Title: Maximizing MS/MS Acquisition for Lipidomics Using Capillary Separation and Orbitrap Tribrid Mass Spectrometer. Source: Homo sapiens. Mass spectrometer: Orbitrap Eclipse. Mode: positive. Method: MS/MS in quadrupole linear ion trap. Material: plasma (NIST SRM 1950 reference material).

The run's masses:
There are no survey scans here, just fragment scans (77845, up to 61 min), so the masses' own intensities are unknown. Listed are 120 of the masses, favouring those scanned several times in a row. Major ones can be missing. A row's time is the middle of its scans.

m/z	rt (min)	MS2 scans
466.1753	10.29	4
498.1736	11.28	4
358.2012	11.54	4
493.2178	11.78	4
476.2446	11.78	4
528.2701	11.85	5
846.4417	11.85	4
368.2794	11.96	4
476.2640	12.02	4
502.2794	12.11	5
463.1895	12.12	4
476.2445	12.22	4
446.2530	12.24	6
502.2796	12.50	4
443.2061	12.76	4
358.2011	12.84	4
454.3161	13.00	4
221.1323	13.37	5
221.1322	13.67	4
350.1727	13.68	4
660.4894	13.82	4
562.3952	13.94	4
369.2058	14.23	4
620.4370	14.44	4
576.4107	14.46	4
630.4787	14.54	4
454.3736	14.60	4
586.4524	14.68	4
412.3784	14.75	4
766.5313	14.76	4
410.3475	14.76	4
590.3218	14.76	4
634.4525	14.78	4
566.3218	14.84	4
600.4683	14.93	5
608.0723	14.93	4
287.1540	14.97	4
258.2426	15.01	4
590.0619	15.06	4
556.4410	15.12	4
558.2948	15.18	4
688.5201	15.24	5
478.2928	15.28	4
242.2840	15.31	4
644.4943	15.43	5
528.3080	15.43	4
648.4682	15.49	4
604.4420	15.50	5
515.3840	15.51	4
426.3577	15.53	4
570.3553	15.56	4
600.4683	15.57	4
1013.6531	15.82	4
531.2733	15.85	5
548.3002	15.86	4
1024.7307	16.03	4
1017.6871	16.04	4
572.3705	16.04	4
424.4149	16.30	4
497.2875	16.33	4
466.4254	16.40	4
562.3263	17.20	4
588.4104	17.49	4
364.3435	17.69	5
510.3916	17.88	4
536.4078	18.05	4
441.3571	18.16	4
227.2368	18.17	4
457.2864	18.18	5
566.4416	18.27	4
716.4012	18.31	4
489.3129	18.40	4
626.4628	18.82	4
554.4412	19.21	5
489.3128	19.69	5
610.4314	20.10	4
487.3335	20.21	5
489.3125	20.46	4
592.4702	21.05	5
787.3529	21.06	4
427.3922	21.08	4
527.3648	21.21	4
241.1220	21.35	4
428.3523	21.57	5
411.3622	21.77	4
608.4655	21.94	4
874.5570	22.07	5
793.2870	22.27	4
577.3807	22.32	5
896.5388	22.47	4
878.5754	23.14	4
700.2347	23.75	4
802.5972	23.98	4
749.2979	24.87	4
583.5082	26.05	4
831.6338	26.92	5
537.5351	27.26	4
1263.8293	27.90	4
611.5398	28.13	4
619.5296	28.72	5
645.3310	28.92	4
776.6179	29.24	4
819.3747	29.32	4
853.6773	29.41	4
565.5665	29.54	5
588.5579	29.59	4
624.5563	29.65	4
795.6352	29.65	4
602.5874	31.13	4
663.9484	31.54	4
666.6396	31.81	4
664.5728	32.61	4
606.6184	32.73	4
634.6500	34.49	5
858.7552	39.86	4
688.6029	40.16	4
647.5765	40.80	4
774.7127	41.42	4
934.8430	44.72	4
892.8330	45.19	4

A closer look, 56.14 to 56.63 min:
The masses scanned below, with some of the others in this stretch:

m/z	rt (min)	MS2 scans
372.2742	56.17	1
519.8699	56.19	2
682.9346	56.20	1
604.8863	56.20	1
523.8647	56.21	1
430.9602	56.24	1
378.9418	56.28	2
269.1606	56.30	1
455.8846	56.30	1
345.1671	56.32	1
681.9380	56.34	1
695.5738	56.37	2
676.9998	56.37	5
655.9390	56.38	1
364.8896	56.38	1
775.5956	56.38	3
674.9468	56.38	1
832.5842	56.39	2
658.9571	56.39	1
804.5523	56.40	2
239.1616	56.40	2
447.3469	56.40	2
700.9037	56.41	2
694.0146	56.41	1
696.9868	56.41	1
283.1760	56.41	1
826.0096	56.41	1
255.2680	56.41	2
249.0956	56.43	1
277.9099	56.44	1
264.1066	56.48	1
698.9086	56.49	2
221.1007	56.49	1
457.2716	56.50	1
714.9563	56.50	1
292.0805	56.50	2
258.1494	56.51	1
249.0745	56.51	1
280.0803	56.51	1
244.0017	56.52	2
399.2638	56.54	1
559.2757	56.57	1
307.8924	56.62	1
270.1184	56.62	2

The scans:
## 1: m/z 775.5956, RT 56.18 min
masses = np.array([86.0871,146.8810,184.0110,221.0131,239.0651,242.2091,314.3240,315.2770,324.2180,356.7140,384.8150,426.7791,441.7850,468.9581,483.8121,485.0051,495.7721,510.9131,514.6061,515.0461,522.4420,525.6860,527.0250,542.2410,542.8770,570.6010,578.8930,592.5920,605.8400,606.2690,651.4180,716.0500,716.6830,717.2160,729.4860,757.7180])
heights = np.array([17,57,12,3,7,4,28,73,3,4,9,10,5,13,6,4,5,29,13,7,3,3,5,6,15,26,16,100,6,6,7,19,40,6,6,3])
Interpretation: Probably PC 34:2, C42H80NO8P, as [M+NH4]+.

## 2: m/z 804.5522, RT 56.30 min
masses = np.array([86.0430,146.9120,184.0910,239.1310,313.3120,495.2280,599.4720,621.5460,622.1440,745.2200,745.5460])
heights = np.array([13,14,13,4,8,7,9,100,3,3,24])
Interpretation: Probably PC 36:4, C44H80NO8P, as [M+Na]+. This ion alone may not settle the call.

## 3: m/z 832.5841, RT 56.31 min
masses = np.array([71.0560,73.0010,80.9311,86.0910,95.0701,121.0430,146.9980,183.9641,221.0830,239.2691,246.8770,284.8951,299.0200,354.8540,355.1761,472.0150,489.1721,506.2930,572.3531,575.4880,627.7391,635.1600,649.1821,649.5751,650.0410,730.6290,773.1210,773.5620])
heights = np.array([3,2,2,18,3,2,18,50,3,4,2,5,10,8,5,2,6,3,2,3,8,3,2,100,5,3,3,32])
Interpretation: A weak lead: PC 40:7, C48H82NO8P, [M+H]+. This scan alone may not settle the call.
Peaks:
  649.5751 C41H77O5+ loss of C7H6NO3P
  183.9641 C2H3NO7P+

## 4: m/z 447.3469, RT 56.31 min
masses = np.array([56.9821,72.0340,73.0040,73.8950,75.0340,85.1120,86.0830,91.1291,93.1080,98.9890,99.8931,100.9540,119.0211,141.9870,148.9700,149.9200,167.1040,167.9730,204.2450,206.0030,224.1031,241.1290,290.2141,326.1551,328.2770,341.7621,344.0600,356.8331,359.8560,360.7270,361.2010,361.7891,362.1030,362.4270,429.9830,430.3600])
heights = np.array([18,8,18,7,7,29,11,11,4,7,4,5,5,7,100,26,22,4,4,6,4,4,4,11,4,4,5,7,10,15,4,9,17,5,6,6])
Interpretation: Ion formula probably C28H47O4+. Much of the strong signal is not assigned to this ion.

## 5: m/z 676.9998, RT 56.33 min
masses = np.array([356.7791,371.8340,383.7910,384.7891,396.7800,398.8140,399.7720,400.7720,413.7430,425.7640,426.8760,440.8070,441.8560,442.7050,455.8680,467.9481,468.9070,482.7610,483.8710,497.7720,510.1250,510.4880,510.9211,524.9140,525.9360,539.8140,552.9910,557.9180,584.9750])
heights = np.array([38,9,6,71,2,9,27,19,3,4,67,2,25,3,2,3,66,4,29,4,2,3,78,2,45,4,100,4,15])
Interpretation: Likely inorganic or metal-containing ion.

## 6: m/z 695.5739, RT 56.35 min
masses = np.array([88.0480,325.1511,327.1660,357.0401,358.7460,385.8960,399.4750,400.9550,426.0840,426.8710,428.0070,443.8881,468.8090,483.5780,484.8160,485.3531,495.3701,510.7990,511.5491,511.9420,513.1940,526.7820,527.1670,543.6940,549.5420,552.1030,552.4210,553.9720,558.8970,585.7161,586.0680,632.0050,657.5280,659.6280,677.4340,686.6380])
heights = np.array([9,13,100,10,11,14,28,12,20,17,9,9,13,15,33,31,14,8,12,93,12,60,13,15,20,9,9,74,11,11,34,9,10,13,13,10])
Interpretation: Ion formula probably C47H76NaO2+. This ion alone may not settle the call.

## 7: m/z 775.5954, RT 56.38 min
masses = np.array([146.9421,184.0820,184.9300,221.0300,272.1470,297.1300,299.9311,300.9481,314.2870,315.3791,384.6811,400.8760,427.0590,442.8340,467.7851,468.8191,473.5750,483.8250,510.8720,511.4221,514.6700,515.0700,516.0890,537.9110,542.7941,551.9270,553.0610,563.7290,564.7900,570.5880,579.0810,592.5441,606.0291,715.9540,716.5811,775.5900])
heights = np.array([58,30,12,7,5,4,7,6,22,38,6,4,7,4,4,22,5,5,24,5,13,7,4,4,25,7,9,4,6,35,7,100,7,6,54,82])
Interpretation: Probably PC 34:2, C42H80NO8P, as [M+NH4]+.

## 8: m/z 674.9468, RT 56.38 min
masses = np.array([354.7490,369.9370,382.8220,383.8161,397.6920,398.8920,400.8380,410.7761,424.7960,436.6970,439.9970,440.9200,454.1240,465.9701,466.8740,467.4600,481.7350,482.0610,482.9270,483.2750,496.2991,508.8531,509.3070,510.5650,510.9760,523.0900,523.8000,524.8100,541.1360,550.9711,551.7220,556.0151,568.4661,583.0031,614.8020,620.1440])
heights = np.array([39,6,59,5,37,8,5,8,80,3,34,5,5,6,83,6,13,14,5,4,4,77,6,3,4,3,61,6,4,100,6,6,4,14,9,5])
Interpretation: Likely inorganic or metal-containing ion.

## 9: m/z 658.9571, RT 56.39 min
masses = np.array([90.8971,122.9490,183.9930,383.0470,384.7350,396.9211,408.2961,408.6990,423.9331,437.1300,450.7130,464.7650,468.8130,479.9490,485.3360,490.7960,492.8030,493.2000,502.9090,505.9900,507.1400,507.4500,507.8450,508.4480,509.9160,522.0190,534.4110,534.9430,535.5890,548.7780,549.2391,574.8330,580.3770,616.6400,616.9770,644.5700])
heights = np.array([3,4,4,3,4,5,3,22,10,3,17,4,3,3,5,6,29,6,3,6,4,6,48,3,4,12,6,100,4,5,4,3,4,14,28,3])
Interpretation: Likely inorganic or metal-containing ion.

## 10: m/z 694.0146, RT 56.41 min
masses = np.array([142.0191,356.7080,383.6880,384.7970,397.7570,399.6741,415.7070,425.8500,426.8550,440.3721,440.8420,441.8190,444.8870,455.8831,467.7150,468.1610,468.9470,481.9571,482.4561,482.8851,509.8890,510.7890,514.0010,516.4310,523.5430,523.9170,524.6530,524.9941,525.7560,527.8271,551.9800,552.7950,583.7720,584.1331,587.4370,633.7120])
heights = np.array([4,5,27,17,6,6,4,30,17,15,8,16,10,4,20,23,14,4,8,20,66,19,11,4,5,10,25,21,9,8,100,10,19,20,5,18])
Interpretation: Likely inorganic or metal-containing ion.

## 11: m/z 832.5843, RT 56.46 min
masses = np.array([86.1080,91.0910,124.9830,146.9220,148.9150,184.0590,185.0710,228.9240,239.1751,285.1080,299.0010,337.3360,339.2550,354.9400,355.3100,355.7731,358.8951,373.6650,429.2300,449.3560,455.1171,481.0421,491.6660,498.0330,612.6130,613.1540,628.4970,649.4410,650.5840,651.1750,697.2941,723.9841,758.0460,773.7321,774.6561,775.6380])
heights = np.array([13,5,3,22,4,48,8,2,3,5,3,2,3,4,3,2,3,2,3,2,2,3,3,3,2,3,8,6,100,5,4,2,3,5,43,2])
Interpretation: Probably PC 38:4, C46H84NO8P, as [M+Na]+. This ion alone may not settle the call.
Peaks:
  184.0590 C8H10NO4+

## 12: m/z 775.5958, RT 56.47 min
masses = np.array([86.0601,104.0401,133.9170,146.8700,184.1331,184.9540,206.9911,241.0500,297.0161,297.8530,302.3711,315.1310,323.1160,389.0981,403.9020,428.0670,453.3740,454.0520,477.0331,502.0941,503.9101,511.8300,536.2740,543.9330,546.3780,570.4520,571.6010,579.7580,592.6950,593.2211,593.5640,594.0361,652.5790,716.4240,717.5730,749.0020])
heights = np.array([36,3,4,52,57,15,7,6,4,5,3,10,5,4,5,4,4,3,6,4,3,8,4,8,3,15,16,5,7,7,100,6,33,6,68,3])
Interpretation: Probably PC 34:2, C42H80NO8P, as [M+NH4]+.
Peaks:
  652.5790 C40H79NO3P+ loss of C2H5NO5
  315.1310 C10H24N2O7P+
  184.1331 C10H18NO2+
  86.0601 C4H8NO+

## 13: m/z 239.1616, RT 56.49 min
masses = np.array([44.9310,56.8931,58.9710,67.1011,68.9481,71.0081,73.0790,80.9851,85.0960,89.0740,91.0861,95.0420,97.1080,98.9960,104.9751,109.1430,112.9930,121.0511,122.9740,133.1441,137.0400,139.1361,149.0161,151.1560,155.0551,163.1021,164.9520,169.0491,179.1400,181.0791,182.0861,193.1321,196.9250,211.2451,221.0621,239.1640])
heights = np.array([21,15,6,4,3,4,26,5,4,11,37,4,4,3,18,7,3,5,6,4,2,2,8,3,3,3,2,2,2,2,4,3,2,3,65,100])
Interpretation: No annotation.

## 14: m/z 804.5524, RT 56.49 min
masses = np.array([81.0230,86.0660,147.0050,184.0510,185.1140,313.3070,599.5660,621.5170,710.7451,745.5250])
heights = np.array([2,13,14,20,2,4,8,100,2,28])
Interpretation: Ion formula probably C44H80NNaO8P+. This ion alone may not settle the call.

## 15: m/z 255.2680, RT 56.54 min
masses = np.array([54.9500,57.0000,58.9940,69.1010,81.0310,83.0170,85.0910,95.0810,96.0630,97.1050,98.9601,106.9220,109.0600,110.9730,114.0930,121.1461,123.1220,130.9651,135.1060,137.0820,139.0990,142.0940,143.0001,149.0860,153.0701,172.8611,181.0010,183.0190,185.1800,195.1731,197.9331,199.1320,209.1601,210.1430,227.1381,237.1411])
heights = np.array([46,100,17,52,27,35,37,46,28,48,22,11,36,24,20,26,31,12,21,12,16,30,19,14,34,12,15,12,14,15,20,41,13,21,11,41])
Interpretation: Unassigned.

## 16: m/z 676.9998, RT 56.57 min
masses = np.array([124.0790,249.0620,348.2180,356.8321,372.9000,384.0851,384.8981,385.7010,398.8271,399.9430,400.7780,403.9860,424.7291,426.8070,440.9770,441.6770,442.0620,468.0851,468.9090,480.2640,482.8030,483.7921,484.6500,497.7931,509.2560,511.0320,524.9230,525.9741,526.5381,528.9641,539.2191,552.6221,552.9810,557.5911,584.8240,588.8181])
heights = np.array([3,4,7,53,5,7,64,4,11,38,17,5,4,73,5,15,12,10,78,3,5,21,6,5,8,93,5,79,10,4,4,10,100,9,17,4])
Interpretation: Likely inorganic or metal-containing ion.

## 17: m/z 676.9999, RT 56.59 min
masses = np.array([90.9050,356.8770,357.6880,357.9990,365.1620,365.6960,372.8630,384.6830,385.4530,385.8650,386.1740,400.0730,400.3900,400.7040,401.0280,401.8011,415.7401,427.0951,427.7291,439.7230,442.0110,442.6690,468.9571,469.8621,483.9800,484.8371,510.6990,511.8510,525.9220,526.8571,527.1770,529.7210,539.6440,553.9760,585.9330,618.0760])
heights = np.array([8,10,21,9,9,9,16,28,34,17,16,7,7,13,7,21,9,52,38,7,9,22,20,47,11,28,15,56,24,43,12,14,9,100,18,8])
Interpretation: Likely inorganic or metal-containing ion.

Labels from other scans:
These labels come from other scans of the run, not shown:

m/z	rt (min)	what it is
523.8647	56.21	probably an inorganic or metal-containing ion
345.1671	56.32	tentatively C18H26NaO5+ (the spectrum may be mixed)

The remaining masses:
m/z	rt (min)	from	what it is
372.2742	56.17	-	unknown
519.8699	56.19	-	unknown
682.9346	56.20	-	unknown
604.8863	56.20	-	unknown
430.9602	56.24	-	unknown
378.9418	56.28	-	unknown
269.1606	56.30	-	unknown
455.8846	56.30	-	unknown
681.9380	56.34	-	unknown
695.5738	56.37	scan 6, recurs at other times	tentatively C47H76NaO2+ (perhaps background, or a peak's tail)
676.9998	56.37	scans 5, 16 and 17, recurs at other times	probably an inorganic or metal-containing ion (perhaps background, or a peak's tail)
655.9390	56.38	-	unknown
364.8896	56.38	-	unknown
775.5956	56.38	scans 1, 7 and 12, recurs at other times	likely PC 34:2, C42H80NO8P [M+NH4]+ (perhaps background, or a peak's tail)
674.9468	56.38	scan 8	probably an inorganic or metal-containing ion
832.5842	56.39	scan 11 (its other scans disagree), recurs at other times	likely PC 38:4, C46H84NO8P [M+Na]+ (perhaps background, or a peak's tail)
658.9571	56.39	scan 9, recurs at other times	probably an inorganic or metal-containing ion (perhaps background, or a peak's tail)
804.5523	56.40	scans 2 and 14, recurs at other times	likely PC 36:4, C44H80NO8P [M+Na]+ (perhaps background, or a peak's tail)
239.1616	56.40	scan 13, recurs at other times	unknown (perhaps background, or a peak's tail)
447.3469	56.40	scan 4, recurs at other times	tentatively C28H47O4+ (the spectrum may be mixed) (perhaps background, or a peak's tail)
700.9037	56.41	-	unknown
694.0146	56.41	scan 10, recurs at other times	probably an inorganic or metal-containing ion (perhaps background, or a peak's tail)
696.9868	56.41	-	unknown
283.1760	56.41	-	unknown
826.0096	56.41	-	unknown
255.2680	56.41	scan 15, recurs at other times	unknown (perhaps background, or a peak's tail)
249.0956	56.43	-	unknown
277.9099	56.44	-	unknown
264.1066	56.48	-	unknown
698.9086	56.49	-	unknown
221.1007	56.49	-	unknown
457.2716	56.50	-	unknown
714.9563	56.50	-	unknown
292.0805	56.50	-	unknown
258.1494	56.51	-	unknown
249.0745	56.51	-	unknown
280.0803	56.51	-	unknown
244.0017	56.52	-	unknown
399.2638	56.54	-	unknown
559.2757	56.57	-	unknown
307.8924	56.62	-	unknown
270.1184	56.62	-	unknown